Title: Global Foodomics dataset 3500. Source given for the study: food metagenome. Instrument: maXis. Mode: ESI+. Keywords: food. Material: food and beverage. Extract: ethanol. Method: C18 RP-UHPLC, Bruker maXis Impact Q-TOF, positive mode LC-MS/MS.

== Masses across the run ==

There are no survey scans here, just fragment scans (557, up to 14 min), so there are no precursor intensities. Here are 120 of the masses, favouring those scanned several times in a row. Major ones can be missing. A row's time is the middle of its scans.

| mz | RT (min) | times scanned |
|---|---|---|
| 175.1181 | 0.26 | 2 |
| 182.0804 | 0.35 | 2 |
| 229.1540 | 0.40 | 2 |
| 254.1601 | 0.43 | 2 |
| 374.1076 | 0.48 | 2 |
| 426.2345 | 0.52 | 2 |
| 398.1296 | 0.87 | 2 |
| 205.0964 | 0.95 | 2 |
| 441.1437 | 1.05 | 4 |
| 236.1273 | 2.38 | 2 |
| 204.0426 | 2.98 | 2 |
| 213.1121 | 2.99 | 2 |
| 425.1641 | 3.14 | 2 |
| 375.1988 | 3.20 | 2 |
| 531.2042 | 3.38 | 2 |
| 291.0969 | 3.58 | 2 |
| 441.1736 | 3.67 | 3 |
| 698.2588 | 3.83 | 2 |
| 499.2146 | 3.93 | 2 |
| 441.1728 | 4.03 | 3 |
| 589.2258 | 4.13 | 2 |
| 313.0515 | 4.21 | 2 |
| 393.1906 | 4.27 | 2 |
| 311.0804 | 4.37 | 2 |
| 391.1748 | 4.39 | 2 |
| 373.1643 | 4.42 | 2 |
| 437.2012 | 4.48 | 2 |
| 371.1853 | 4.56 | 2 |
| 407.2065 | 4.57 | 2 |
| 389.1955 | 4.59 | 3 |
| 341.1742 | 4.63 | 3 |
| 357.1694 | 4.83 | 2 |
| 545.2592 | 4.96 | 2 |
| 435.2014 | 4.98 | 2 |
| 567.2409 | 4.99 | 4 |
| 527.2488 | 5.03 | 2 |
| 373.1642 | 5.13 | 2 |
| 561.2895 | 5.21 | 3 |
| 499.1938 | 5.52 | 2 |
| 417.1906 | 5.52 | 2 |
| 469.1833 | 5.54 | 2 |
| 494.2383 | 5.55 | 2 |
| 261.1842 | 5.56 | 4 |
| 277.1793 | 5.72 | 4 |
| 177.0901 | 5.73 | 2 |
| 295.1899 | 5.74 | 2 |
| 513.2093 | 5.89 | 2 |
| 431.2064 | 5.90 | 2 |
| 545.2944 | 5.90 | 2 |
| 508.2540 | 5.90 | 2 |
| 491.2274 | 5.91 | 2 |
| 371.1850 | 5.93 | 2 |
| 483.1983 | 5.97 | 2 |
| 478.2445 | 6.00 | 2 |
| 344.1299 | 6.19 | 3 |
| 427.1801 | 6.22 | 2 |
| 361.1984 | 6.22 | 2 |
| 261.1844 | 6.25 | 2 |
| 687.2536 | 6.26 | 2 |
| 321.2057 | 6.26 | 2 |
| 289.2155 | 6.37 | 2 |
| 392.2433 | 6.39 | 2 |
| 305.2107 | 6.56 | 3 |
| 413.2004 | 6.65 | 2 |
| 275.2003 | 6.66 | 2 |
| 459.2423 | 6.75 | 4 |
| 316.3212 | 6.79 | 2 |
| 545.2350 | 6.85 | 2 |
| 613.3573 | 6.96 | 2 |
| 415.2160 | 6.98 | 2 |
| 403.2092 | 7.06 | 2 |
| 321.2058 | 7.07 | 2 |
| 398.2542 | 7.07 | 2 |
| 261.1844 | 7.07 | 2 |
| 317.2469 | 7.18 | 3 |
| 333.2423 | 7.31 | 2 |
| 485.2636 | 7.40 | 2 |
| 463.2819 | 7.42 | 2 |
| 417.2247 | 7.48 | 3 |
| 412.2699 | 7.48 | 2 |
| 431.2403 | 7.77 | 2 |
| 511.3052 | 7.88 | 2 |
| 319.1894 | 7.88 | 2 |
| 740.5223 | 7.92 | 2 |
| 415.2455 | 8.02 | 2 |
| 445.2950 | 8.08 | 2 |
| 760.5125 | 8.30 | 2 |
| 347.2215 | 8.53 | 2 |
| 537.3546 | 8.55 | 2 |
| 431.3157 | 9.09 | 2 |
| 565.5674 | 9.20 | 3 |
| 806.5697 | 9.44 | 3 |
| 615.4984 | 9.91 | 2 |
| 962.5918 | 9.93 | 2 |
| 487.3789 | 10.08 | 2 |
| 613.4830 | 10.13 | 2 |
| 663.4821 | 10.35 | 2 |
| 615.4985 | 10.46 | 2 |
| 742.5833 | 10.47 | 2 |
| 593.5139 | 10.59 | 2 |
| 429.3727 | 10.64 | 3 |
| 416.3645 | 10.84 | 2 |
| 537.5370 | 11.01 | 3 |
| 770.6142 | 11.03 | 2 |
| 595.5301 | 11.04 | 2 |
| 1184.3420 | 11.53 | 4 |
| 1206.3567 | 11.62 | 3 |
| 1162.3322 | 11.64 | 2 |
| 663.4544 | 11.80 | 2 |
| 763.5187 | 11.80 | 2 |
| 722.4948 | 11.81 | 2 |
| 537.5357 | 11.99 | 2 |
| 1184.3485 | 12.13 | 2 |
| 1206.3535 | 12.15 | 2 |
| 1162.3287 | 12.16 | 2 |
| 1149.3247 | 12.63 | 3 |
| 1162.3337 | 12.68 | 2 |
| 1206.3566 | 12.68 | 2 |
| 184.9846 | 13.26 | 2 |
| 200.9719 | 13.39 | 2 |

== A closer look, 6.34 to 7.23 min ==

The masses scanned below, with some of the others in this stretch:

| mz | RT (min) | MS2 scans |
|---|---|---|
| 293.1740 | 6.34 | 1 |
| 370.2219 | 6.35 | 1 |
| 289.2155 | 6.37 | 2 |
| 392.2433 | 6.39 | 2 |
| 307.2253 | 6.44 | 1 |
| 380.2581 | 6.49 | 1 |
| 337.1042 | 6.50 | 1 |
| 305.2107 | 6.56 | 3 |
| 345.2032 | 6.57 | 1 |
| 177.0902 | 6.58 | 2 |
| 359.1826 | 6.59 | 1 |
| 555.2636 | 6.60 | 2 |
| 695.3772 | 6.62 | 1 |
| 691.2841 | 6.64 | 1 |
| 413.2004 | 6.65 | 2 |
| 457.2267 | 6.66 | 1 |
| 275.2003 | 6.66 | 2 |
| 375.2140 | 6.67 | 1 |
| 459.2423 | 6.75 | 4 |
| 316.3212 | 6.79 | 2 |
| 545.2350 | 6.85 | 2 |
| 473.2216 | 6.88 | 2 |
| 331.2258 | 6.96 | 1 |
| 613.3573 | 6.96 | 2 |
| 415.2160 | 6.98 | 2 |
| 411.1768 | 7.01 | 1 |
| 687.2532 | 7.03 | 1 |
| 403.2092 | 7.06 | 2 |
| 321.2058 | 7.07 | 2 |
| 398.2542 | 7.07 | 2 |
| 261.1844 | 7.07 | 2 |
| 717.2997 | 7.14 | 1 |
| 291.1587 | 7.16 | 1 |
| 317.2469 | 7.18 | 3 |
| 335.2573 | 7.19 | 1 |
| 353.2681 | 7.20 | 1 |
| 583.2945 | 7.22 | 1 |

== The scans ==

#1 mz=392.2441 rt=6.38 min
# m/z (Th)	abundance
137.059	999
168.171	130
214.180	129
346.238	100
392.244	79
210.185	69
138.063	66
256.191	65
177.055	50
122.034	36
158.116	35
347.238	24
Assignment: Likely formula C22H33NO5 ([M+H]+, ion C22H34NO5+). (p = 0.82).
Fragment ions:
177.055 = C10H9O3+
210.185 = C13H24NO+
214.180 = C12H24NO2+
256.191 = C14H26NO3+
346.238 = C21H32NO3+ (CH2O2 lost)
392.244 = precursor

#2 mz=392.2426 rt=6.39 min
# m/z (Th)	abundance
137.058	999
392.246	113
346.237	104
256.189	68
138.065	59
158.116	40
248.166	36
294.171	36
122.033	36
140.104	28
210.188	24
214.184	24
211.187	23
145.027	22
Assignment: Likely formula C22H33NO5 ([M+H]+, ion C22H34NO5+). (p = 0.82).
Fragment ions:
256.189 = C14H26NO3+
346.237 = C21H32NO3+ (CH2O2 lost)
392.246 = precursor

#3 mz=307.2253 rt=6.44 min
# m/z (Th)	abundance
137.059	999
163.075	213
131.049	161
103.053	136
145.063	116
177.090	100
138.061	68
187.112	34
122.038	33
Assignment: Likely formula C19H30O3 ([M+H]+, ion C19H31O3+). (p = 0.71).
Fragment ions:
103.053 = C8H7+
131.049 = C9H7O+
145.063 = C10H9O+
163.075 = C10H11O2+
177.090 = C11H13O2+

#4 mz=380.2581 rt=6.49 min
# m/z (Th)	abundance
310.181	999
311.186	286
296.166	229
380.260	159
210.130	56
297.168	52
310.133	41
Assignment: Tentative composition C25H34NO2+. (p = 0.78).
Fragment ions:
310.181 = C20H24NO2+ (C5H10 lost)
380.260 = precursor

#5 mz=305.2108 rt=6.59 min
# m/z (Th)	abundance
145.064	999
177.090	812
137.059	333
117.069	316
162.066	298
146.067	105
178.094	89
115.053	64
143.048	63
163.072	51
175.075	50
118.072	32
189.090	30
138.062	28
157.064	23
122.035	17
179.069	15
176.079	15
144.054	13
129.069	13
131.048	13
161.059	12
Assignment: [M+H-H2O]+ of C19H30O4, probably 8-Gingerol, CCCCCCCC(O)CC(=O)CCc1ccc(O)c(OC)c1. (p = 0.73).
Fragment ions:
115.053 = C9H7+
117.069 = C9H9+
143.048 = C10H7O+
145.064 = C10H9O+
175.075 = C11H11O2+
177.090 = C11H13O2+
Candidates for C19H30O4 [M+H-H2O]+, with the chance of each:
8-Gingerol, CCCCCCCC(O)CC(=O)CCc1ccc(O)c(OC)c1: 0.73
something else: 0.27

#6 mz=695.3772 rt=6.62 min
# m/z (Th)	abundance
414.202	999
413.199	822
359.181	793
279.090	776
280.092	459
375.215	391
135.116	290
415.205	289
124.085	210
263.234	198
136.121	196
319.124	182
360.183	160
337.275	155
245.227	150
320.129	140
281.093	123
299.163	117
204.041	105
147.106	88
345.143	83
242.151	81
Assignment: Tentatively [6]-Gingerol monoacetate, CCCCCC(CC(=O)CCc1ccc(O)c(OC)c1)OC(C)=O or a related isomer (C19H28O5, [2M+Na]+). Another ion of the same compound would help confirm this. (p = 0.51).
Fragment ions:
135.116 = C10H15+
245.227 = C18H29+
299.163 = C19H23O3+
337.275 = C21H37O3+
345.143 = C21H22NaO3+

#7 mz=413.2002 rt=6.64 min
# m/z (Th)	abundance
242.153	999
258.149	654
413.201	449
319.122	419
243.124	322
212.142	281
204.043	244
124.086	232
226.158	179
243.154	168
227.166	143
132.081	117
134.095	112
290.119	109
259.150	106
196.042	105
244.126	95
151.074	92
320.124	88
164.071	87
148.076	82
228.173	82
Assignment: By mass alone: 132.081 C9H10N+. Formula candidates: C22H29N4O2S+ 0.18. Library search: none.

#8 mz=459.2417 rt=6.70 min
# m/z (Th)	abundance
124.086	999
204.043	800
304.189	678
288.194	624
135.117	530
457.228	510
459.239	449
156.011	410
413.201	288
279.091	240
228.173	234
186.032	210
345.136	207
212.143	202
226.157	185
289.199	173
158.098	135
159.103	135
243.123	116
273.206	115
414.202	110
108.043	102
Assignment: Losses from the precursor: C2H6O to 413.201. By mass alone: 135.117 C10H15+. No confident formula. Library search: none.

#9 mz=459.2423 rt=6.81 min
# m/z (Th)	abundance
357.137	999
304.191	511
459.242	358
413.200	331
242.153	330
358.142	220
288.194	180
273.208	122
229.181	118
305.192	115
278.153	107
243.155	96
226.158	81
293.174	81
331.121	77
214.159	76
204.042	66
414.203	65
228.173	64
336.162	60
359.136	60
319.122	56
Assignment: Losses from the precursor: C2H6O to 413.200. No confident formula. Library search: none.

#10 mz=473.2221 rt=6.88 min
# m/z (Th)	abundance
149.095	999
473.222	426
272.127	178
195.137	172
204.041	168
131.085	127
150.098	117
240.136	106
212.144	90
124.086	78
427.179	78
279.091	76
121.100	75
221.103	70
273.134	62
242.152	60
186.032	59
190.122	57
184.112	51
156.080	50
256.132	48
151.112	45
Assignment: By mass alone: 156.080 C11H10N+, 131.085 C10H11+. Formula candidates: C20H33N4O9+ 0.14; C24H33N4O4S+ 0.10. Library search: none.

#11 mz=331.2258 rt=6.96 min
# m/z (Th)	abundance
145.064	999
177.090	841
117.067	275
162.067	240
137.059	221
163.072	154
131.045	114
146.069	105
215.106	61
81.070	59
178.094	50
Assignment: Composition C21H31O3+; not identified further. (p = 0.99).
Fragment ions:
81.070 = C6H9+
145.064 = C10H9O+
177.090 = C11H13O2+
215.106 = C14H15O2+

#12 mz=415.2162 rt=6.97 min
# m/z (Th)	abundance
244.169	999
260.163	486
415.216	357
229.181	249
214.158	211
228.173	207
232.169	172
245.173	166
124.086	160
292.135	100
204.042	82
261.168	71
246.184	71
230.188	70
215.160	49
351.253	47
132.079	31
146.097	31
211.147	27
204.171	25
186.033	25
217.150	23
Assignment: Tentative composition C22H31N4O2S+. (p = 0.64).
Fragment ions:
124.086 = C6H10N3+
214.158 = C15H20N+
228.173 = C16H22N+
230.188 = C16H24N+
232.169 = C15H22NO+
244.169 = C16H22NO+
246.184 = C16H24NO+
260.163 = C16H22NO2+
292.135 = C16H22NO2S+
351.253 = C22H31N4+ (O2S lost)
415.216 = precursor

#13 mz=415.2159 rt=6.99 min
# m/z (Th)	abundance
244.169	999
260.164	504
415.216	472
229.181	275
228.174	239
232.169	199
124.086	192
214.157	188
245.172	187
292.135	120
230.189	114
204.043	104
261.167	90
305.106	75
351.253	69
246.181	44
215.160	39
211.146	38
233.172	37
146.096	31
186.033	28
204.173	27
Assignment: Tentative composition C22H31N4O2S+. (p = 0.64).
Fragment ions:
124.086 = C6H10N3+
214.157 = C15H20N+
228.174 = C16H22N+
230.189 = C16H24N+
232.169 = C15H22NO+
244.169 = C16H22NO+
260.164 = C16H22NO2+
292.135 = C16H22NO2S+
305.106 = C14H17N4O2S+
351.253 = C22H31N4+ (O2S lost)
415.216 = precursor

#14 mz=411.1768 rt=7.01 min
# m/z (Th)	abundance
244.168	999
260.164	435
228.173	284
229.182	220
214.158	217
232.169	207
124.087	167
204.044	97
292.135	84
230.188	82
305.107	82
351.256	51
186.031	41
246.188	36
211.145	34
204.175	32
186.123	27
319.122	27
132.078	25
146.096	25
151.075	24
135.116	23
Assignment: Formula candidates: C20H31N2O3S2+ 0.11; C19H27N2O8+ 0.09. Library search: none.

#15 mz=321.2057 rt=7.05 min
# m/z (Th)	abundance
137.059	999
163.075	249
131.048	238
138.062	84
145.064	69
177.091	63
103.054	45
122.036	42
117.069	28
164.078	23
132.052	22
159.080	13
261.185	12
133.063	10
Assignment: Composition C19H29O4+; not identified further. (p = 1.00).
Fragment ions:
103.054 = C8H7+
131.048 = C9H7O+
145.064 = C10H9O+
163.075 = C10H11O2+
177.091 = C11H13O2+

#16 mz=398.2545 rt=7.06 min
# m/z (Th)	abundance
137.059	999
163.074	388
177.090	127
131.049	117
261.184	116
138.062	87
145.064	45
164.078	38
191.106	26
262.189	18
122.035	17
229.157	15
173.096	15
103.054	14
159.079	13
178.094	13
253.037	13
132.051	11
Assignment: Tentatively Diacetoxy-6-gingerdiol, CCCCCC(CC(CCc1ccc(O)c(OC)c1)OC(C)=O)OC(C)=O or a related isomer (C21H32O6, [M+NH4]+). (p = 0.65).
Fragment ions:
131.049 = C9H7O+
145.064 = C10H9O+
163.074 = C10H11O2+
177.090 = C11H13O2+
261.184 = C17H25O2+

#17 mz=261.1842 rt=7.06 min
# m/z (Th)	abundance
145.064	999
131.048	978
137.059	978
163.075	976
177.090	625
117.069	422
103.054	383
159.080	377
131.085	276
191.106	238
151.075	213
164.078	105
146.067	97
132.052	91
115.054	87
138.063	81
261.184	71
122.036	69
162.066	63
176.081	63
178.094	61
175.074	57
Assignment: Tentatively Paradol, CCCCCCCC(=O)CCc1ccc(O)c(OC)c1 or a related isomer (C17H26O3, [M+H-H2O]+). (p = 0.52).
Fragment ions:
103.054 = C8H7+
115.054 = C9H7+
117.069 = C9H9+
131.048 = C9H7O+
131.085 = C10H11+
145.064 = C10H9O+
151.075 = C9H11O2+
159.080 = C11H11O+
163.075 = C10H11O2+ (C7H14 lost)
175.074 = C11H11O2+ (C6H14 lost)
177.090 = C11H13O2+ (C6H12 lost)
191.106 = C12H15O2+ (C5H10 lost)
261.184 = precursor
Candidates for C17H26O3 [M+H-H2O]+, with the chance of each:
Paradol, CCCCCCCC(=O)CCc1ccc(O)c(OC)c1: 0.39
something else: 0.61

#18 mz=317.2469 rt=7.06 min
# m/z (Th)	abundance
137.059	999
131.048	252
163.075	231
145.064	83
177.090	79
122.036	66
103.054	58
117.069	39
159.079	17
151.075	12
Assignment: Composition C21H33O2+; not identified further. (p = 1.00).
Fragment ions:
103.054 = C8H7+
131.048 = C9H7O+
145.064 = C10H9O+
163.075 = C10H11O2+
177.090 = C11H13O2+
Candidates, with the chance of each:
CCCCCCCCCC=CC(O)CCc1ccc(O)c(OC)c1 as [M+H-H2O]+ (in silico): 0.06
1-(4-hydroxy-3-methoxyphenyl)tetradecane-3,5-diol, CCCCCCCCCC(O)CC(O)CCc1ccc(O)c(OC)c1 as [M+H-2H2O]+: 0.05
something else: 0.89

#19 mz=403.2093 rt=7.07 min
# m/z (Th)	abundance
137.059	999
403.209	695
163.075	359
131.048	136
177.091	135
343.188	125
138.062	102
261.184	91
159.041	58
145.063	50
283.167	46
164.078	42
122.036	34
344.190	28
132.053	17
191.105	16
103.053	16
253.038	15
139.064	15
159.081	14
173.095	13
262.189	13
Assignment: Comes out with scan 16, and the two masses fit one molecule, C21H32O6, as [M+NH4]+ there and [M+Na]+ here. Likely Diacetoxy-6-gingerdiol, CCCCCC(CC(CCc1ccc(O)c(OC)c1)OC(C)=O)OC(C)=O or a close isomer (C21H32O6, [M+Na]+). (p = 0.77).
Fragment ions:
131.048 = C9H7O+
159.041 = C8H8NaO2+
163.075 = C10H11O2+
177.091 = C11H13O2+
261.184 = C17H25O2+
403.209 = precursor

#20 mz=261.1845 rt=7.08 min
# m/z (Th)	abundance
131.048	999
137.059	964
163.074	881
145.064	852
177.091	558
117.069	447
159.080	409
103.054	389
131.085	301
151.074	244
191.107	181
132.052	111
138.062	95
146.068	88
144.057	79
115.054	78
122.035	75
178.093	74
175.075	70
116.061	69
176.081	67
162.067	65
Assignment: Tentatively Paradol, CCCCCCCC(=O)CCc1ccc(O)c(OC)c1 or a related isomer (C17H26O3, [M+H-H2O]+). (p = 0.52).
Fragment ions:
103.054 = C8H7+
115.054 = C9H7+
117.069 = C9H9+
131.048 = C9H7O+
131.085 = C10H11+
145.064 = C10H9O+
151.074 = C9H11O2+
159.080 = C11H11O+
163.074 = C10H11O2+ (C7H14 lost)
175.075 = C11H11O2+ (C6H14 lost)
177.091 = C11H13O2+ (C6H12 lost)
191.107 = C12H15O2+ (C5H10 lost)
Candidates for C17H26O3 [M+H-H2O]+, with the chance of each:
Paradol, CCCCCCCC(=O)CCc1ccc(O)c(OC)c1: 0.39
something else: 0.61

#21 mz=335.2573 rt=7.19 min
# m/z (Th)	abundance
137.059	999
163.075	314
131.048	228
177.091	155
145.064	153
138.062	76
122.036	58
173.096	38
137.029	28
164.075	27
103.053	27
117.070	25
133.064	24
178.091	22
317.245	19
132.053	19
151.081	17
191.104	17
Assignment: Composition C21H35O3+; not identified further. (p = 0.99). Class: Phenols.
Fragment ions:
131.048 = C9H7O+
145.064 = C10H9O+
163.075 = C10H11O2+
177.091 = C11H13O2+

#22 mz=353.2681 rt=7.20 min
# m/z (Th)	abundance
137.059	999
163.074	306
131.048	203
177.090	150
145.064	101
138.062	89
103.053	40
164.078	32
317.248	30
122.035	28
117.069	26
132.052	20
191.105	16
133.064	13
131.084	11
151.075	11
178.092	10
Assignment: Tentatively 1-(4-hydroxy-3-methoxyphenyl)tetradecane-3,5-diol, CCCCCCCCCC(O)CC(O)CCc1ccc(O)c(OC)c1 or a related isomer (C21H36O4, [M+H]+). (p = 0.50).
Fragment ions:
103.053 = C8H7+
131.048 = C9H7O+
145.064 = C10H9O+
163.074 = C10H11O2+
177.090 = C11H13O2+
Candidates for C21H36O4 [M+H]+, with the chance of each:
1-(4-hydroxy-3-methoxyphenyl)tetradecane-3,5-diol, CCCCCCCCCC(O)CC(O)CCc1ccc(O)c(OC)c1: 0.10
1-(3-hydroxy-4-methoxyphenyl)tetradecane-3,5-diol, CCCCCCCCCC(O)CC(O)CCc1ccc(OC)c(O)c1: 0.03
something else: 0.87

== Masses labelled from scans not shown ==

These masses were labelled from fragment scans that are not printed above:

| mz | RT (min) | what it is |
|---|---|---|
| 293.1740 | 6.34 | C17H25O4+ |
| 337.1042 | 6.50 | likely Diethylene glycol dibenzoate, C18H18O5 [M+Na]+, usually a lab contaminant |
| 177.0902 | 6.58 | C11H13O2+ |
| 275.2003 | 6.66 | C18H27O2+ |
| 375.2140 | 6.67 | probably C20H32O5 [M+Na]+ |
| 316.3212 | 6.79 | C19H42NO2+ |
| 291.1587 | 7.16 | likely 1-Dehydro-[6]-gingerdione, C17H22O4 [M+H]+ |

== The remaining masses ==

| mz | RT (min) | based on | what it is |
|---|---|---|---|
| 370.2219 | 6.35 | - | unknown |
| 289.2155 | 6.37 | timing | probably [M+H-H2O]+ of the molecule that gives 307.2253 (C19H30O3) |
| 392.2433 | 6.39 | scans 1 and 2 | probably C22H33NO5 [M+H]+ |
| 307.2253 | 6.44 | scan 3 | probably C19H30O3 [M+H]+ |
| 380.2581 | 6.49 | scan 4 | tentatively C25H34NO2+ |
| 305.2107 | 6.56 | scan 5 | likely 8-Gingerol, C19H30O4 [M+H-H2O]+ |
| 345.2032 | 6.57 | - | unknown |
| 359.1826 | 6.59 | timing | probably [M+Na]+ of the molecule that gives 695.3772 (tentatively [6]-Gingerol monoacetate or an isomer) |
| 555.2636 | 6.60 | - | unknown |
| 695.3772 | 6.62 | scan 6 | tentatively [6]-Gingerol monoacetate or an isomer, C19H28O5 [2M+Na]+ |
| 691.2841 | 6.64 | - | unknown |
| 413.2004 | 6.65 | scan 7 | unknown |
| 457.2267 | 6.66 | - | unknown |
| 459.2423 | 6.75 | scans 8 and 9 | unknown |
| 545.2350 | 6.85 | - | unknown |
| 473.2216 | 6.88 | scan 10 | unknown |
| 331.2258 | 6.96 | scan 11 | C21H31O3+ |
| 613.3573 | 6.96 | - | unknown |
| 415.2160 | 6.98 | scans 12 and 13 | tentatively C22H31N4O2S+ |
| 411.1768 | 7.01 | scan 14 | unknown |
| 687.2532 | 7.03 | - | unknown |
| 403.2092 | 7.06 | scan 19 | likely Diacetoxy-6-gingerdiol or an isomer, C21H32O6 [M+Na]+ |
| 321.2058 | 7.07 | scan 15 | C19H29O4+ |
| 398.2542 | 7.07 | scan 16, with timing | probably [M+NH4]+ of the molecule that gives 403.2092 (likely Diacetoxy-6-gingerdiol or an isomer) |
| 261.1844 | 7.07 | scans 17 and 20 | tentatively Paradol or an isomer, C17H26O3 [M+H-H2O]+ |
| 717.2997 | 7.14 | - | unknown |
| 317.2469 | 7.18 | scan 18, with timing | probably [M+H-2H2O]+ of the molecule that gives 353.2681 (C21H36O4) |
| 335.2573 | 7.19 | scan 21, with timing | probably [M+H-H2O]+ of the molecule that gives 353.2681 (C21H36O4) |
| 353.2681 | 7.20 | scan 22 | tentatively 1-(4-hydroxy-3-methoxyphenyl)tetradecane-3,5-diol or an isomer, C21H36O4 [M+H]+ |
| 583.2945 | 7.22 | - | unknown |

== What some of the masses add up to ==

- At 6.44 min, 2 masses probably come from one molecule, C19H30O3: 307.2253 [M+H]+ and 289.2155 [M+H-H2O]+.
- At 6.62 min, 2 masses probably come from one molecule, tentatively [6]-Gingerol monoacetate or an isomer (C19H28O5): 695.3772 [2M+Na]+ and 359.1826 [M+Na]+.
- At 7.06 min, 2 masses probably come from one molecule, likely Diacetoxy-6-gingerdiol or an isomer (C21H32O6): 403.2092 [M+Na]+ and 398.2542 [M+NH4]+.
- At 7.20 min, 3 masses probably come from one molecule, tentatively 1-(4-hydroxy-3-methoxyphenyl)tetradecane-3,5-diol or an isomer (C21H36O4): 353.2681 [M+H]+, 335.2573 [M+H-H2O]+ and 317.2469 [M+H-2H2O]+.